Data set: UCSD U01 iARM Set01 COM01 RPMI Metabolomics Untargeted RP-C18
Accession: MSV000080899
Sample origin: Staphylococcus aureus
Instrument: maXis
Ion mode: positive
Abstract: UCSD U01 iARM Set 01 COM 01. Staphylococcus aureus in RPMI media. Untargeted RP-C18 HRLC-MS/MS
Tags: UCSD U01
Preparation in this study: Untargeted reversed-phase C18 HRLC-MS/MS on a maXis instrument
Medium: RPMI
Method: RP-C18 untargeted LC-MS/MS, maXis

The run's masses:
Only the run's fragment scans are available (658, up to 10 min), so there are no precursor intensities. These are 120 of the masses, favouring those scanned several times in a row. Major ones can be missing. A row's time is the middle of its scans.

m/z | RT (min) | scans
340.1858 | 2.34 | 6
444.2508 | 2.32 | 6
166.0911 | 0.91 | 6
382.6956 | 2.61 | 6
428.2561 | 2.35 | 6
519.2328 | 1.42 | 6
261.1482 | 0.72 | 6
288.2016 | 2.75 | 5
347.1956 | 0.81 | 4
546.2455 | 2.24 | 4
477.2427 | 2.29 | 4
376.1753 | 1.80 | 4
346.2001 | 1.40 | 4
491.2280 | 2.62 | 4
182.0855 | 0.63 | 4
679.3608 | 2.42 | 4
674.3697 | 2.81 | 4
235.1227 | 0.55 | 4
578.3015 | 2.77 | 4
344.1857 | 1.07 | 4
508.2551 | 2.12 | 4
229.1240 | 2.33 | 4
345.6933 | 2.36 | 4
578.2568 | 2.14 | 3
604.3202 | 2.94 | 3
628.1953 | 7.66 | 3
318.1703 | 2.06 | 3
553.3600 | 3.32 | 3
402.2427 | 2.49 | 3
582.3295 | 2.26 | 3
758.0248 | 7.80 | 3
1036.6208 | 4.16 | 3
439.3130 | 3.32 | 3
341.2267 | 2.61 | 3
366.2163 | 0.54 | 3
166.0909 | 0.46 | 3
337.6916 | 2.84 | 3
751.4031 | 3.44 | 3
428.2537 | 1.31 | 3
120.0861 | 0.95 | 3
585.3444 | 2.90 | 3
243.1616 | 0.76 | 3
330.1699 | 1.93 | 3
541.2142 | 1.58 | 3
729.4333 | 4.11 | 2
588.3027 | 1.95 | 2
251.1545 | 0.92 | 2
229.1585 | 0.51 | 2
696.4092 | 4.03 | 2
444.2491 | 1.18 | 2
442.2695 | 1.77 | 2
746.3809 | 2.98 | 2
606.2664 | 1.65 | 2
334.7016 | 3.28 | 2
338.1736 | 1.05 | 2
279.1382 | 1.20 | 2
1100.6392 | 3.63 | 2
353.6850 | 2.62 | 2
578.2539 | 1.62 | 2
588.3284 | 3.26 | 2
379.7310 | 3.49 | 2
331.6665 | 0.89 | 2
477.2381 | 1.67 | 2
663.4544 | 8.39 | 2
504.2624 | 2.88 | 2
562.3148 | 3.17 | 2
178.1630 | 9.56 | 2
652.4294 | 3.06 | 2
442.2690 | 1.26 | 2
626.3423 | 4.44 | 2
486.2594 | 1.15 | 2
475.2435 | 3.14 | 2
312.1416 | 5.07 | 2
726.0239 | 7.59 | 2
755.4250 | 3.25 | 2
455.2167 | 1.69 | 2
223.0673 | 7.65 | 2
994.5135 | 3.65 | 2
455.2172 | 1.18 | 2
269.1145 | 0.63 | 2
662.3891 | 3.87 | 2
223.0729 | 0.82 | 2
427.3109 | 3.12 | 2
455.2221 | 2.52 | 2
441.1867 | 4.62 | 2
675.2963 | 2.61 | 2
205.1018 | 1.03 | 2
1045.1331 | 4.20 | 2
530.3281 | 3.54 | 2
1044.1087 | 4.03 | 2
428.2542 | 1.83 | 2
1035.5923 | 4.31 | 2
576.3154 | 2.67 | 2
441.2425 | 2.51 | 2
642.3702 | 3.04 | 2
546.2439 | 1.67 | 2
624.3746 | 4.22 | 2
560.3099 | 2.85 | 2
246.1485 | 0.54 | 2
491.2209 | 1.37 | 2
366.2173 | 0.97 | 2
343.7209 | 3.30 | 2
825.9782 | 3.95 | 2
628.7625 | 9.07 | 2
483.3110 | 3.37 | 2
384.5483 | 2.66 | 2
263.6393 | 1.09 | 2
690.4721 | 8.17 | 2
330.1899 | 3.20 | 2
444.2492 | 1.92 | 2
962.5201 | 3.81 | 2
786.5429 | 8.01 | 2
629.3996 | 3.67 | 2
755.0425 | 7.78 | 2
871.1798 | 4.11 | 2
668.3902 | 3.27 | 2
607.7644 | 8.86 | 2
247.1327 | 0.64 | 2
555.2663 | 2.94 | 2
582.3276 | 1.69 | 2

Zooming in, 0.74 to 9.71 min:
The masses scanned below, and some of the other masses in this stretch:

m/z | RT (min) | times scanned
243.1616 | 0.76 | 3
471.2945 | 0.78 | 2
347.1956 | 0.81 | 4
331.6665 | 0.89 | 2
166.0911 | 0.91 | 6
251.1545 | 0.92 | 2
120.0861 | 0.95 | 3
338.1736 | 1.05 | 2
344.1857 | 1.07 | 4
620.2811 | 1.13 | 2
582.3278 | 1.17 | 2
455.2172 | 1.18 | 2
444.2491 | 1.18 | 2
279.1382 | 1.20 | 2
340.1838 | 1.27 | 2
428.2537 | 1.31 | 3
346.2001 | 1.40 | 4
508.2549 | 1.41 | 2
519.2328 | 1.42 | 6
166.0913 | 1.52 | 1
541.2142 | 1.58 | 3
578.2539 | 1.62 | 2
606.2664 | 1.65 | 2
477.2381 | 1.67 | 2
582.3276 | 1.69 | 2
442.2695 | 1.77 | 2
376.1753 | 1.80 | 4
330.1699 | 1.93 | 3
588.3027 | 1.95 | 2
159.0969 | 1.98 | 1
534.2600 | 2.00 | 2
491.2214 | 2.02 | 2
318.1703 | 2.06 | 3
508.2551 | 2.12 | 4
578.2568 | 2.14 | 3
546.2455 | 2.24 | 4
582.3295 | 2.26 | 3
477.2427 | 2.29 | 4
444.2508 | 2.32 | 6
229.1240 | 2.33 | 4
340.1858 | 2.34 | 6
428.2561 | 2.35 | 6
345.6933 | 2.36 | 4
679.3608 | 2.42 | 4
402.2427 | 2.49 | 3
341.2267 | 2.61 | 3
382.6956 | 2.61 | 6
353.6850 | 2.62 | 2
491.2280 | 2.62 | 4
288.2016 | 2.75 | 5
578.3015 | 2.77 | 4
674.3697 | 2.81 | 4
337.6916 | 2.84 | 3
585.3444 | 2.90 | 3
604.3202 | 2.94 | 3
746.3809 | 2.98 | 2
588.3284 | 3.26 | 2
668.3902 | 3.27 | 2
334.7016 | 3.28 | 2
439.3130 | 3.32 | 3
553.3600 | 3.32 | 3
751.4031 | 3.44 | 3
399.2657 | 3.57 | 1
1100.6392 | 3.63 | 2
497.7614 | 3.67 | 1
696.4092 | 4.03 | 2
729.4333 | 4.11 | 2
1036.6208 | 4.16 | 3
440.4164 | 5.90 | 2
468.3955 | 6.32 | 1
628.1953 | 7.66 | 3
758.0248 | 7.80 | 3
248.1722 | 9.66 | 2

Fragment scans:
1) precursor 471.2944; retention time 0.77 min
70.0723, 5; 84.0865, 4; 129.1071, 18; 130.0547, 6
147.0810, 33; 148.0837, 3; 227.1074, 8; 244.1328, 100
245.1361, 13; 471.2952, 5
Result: Tentative composition C21H39N6O6+.
Assigned peaks: 147.0810 C10H11O+; 227.1074 C15H15O2+; 244.1328 C15H18NO2+; 471.2952 C21H39N6O6+ (precursor)

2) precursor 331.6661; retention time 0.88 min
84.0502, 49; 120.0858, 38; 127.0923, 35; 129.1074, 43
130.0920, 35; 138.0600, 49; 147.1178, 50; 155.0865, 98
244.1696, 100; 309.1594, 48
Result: No confident formula. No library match.

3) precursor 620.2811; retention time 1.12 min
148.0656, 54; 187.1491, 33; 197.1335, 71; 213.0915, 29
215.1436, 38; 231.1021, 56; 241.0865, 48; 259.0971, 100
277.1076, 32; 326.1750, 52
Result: Ion C25H42N5O13+, likely [M+H]+ of C25H41N5O13; structure open. Class: Polypeptides. A better scan would help confirm this.
Assigned peaks: 187.1491 C14H19+; 197.1335 C15H17+; 213.0915 C14H13O2+; 215.1436 C15H19O+; 231.1021 C14H15O3+; 241.0865 C15H13O3+; 326.1750 C20H24NO3+

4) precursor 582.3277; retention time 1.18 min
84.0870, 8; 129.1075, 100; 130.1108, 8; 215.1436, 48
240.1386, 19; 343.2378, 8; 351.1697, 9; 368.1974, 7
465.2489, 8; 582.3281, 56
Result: Ion C26H44N7O8+, likely [M+H]+ of C26H43N7O8; structure open.

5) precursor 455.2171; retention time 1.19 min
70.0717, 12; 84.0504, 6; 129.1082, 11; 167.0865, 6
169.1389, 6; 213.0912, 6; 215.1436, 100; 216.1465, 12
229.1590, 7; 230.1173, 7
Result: Tentative composition C20H31N4O8+. A better scan would help confirm this.
Assigned peaks: 167.0865 C13H11+; 213.0912 C14H13O2+; 215.1436 C15H19O+; 229.1590 C16H21O+; 230.1173 C14H16NO2+

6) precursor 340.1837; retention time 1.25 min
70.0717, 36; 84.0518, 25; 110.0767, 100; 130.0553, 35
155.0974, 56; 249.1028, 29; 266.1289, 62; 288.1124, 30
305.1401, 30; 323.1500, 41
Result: No confident formula. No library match.

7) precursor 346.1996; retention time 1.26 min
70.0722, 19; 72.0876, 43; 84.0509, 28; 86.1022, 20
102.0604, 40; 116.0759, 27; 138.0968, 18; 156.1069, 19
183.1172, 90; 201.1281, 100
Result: Tentative composition C15H28N3O6+.

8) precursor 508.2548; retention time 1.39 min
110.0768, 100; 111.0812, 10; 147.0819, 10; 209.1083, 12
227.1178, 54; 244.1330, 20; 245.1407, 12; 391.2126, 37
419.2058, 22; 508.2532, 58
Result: Tentative composition C22H34N7O7+. Another ion of the same compound would help confirm this.
Assigned peaks: 147.0819 C10H11O+; 209.1083 C14H13N2+; 227.1178 C14H15N2O+; 419.2058 C19H27N6O5+ loss of C3H7NO2; 508.2532 C22H34N7O7+ (precursor)

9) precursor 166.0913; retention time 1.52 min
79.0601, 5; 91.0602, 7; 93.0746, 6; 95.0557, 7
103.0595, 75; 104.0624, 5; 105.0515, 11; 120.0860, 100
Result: Mass differences fit CH2O2 to 120.0860. Candidate ion formulas, none certain: C6H16NO2S+, score 0.26. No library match.

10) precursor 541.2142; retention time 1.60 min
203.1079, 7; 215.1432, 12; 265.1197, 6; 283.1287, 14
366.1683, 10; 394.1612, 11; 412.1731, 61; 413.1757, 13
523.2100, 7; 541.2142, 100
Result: Tentative composition C21H34N4NaO11+.
Assigned peaks: 203.1079 C13H15O2+; 541.2142 C21H34N4NaO11+ (precursor)

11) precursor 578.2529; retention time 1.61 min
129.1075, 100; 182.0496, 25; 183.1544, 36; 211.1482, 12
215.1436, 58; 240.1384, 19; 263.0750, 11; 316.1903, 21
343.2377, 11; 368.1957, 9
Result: Ion C23H40N5O10S+, likely [M+H]+ of C23H39N5O10S; structure open. Class: Polypeptides.
Assigned peaks: 211.1482 C16H19+; 215.1436 C15H19O+

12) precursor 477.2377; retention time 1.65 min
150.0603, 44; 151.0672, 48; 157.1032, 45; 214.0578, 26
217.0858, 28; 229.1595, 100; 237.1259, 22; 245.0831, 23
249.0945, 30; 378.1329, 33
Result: Ion C20H37N4O7S+, likely [M+H]+ of C20H36N4O7S; structure open. A better scan would help confirm this.
Assigned peaks: 150.0603 C5H12NO2S+; 157.1032 C9H17S+; 217.0858 C13H13O3+; 229.1595 C16H21O+; 249.0945 C14H17O2S+; 378.1329 C14H24N3O7S+ loss of C6H13N
Possible structures for C20H36N4O7S [M+H]+ (probability): CCC(C)C(NC(=O)C1CCCN1C(=O)C(CCS(C)=O)NC(=O)C(N)C(C)O)C(=O)O (in silico): 0.07; CC(C)CC(NC(=O)C1CCCN1C(=O)C(CCS(C)=O)NC(=O)C(N)C(C)O)C(=O)O (in silico): 0.03; none of these: 0.90

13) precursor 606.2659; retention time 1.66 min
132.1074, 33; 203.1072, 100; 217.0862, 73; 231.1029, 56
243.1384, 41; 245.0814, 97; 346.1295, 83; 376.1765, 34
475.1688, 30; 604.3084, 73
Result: Tentative composition C24H40N5O13+.
Assigned peaks: 203.1072 C13H15O2+; 217.0862 C13H13O3+; 231.1029 C14H15O3+; 243.1384 C16H19O2+; 376.1765 C20H26NO6+

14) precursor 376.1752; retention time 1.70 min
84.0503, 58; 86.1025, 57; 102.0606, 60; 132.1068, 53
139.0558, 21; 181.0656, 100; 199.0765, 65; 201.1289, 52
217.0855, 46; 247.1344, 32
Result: Mass differences fit C5H7NO3 to 247.1344. No confident formula. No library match.

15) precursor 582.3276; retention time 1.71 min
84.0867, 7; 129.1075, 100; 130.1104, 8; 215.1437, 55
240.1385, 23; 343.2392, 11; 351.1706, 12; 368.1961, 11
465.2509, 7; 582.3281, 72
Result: Ion C26H44N7O8+, likely [M+H]+ of C26H43N7O8; structure open. Class: Polypeptides.
Assigned peaks: 215.1437 C15H19O+; 240.1385 C16H18NO+; 343.2392 C21H31N2O2+; 368.1961 C16H26N5O5+; 582.3281 C26H44N7O8+ (precursor)

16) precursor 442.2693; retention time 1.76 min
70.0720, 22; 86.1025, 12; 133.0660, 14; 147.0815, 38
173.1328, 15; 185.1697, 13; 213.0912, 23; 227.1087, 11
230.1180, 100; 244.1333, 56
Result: Ion C20H36N5O6+, likely [M+H]+ of C20H35N5O6; structure open. A better scan would help confirm this.
Assigned peaks: 133.0660 C9H9O+; 147.0815 C10H11O+; 173.1328 C13H17+; 213.0912 C14H13O2+; 227.1087 C15H15O2+; 230.1180 C14H16NO2+
Possible structures for C20H35N5O6 [M+H]+ (probability): CCC(C)C(N)C(=O)NC(C(=O)N1CCCC1C(=O)NC(CC(N)=O)C(=O)O)C(C)C (in silico): 0.07; CC(C)CC(N)C(=O)NC(C(=O)N1CCCC1C(=O)NC(CC(N)=O)C(=O)O)C(C)C (in silico): 0.03; none of these: 0.90

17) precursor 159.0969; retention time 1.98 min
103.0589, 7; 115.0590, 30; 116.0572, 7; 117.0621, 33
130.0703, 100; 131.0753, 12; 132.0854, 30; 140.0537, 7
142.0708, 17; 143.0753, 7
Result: Mass differences fit NH3 to 142.0708, HCN to 132.0854. Candidate ion formulas, none certain: C7H15N2S+, score 0.54. Top candidate: [M+H]+ of C7H14N2S. Under C7H15N2S+: fragments: 132.0854 C6H14NS+, 130.0703 C6H12NS+, 115.0590 C6H11S+, 103.0589 C5H11S+. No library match.

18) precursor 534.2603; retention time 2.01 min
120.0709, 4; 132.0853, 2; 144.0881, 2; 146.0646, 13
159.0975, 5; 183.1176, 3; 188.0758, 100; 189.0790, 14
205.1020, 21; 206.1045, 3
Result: Tentative composition C25H36N5O8+. A better scan would help confirm this.

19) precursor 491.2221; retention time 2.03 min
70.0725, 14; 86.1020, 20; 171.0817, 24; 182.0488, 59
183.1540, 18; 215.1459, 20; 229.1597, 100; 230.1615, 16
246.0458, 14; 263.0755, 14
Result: Ion C20H35N4O8S+, likely [M+H]+ of C20H34N4O8S; structure open. A better scan would help confirm this.
Assigned peaks: 171.0817 C12H11O+; 182.0488 C5H12NO4S+; 215.1459 C12H23OS+; 229.1597 C16H21O+

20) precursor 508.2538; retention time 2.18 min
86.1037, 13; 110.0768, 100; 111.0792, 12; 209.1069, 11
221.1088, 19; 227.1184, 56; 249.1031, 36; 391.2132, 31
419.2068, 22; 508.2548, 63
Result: Tentative composition C22H34N7O7+. Another ion of the same compound would help confirm this.
Assigned peaks: 209.1069 C14H13N2+; 221.1088 C15H13N2+; 227.1184 C14H15N2O+; 249.1031 C16H13N2O+; 508.2548 C22H34N7O7+ (precursor)

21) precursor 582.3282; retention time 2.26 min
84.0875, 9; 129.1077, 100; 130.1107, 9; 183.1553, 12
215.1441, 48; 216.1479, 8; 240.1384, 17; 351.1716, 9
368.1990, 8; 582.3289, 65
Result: The ion is C26H44N7O8+. A better scan would help confirm this.

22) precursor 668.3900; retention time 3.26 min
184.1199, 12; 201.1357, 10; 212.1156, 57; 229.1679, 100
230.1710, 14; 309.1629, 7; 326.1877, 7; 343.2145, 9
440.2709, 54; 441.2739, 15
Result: No confident formula. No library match.

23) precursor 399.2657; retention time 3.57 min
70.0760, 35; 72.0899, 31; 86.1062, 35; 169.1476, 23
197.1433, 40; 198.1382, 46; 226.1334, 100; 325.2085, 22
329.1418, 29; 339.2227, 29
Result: Candidate ion formulas, none certain: C24H35N2O3+, score 0.11. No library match.

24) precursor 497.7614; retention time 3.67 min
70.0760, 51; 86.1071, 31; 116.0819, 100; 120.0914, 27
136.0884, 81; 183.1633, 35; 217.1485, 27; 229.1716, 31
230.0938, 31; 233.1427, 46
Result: No confident formula. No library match.

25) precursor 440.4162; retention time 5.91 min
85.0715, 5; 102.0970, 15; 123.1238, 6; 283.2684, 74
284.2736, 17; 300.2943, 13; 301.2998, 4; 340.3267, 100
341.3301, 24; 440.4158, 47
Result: Tentative composition C27H54NO3+. A better scan would help confirm this. Some main peaks are unassigned, so the spectrum may be mixed.

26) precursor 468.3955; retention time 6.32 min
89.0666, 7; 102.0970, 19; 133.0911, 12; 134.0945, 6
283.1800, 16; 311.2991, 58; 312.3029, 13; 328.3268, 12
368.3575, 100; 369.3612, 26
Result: Tentative composition C24H54NO7+. A better scan would help confirm this.

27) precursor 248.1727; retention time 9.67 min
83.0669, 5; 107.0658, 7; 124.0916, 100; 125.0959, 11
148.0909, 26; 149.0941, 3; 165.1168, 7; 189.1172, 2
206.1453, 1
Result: Tentative composition C12H19N6+. What was isolated is the M+1 isotope of that ion.

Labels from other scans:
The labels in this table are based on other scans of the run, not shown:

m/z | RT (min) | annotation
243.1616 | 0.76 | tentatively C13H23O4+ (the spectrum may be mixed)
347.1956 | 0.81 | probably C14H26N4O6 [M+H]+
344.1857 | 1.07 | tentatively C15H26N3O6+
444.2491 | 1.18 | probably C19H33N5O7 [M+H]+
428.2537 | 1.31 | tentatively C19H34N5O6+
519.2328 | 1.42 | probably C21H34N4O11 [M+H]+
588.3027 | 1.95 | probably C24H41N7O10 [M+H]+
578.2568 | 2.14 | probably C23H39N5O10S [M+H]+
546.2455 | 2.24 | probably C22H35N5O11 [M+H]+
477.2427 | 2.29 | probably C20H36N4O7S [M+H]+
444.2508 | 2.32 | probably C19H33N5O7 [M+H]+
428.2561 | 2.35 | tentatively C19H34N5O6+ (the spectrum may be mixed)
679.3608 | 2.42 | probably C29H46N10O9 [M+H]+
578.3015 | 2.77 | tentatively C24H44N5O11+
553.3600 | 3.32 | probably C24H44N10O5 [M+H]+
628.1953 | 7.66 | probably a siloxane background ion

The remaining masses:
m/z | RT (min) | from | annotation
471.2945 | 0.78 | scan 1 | tentatively C21H39N6O6+
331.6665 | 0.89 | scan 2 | not assigned
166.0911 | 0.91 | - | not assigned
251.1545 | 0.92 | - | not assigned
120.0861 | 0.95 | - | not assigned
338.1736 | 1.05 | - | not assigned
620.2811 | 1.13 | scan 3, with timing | probably C25H41N5O13 [M+H]+, though it may just be [M+K]+ of the molecule that gives 582.3278 (C26H43N7O8)
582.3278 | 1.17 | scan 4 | probably C26H43N7O8 [M+H]+
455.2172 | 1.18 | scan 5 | tentatively C20H31N4O8+
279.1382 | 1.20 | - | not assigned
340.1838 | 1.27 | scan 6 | not assigned
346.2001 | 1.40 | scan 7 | tentatively C15H28N3O6+
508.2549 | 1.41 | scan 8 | tentatively C22H34N7O7+
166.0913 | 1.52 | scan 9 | not assigned
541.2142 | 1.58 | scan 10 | tentatively C21H34N4NaO11+
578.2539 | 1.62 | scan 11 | probably C23H39N5O10S [M+H]+
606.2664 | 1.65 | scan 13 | tentatively C24H40N5O13+
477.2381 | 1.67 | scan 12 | probably C20H36N4O7S [M+H]+
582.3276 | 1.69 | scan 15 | probably C26H43N7O8 [M+H]+
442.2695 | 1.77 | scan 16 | probably C20H35N5O6 [M+H]+
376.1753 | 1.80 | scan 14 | not assigned
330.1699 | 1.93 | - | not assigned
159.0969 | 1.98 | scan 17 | not assigned
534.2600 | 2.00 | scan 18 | tentatively C25H36N5O8+
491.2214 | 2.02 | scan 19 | probably C20H34N4O8S [M+H]+
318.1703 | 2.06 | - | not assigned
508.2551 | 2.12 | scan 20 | tentatively C22H34N7O7+
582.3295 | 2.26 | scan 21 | probably C26H44N7O8+
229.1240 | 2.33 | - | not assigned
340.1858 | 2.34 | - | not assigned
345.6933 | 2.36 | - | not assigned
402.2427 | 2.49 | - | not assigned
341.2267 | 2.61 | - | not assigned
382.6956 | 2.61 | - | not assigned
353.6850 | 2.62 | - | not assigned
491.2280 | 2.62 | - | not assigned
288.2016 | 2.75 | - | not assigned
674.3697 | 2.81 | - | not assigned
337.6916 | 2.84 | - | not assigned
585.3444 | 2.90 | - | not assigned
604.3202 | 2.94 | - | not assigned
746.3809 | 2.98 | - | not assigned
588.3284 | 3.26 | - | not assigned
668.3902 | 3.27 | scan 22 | not assigned
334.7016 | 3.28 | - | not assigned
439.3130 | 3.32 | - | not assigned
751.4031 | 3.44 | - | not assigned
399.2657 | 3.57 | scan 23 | not assigned
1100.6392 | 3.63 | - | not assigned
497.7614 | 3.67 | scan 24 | not assigned
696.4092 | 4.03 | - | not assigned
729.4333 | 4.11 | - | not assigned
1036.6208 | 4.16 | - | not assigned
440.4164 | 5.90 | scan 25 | tentatively C27H54NO3+ (the spectrum may be mixed)
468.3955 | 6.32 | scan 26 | tentatively C24H54NO7+
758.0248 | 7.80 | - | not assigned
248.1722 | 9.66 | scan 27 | perhaps an isotope peak of C12H19N6+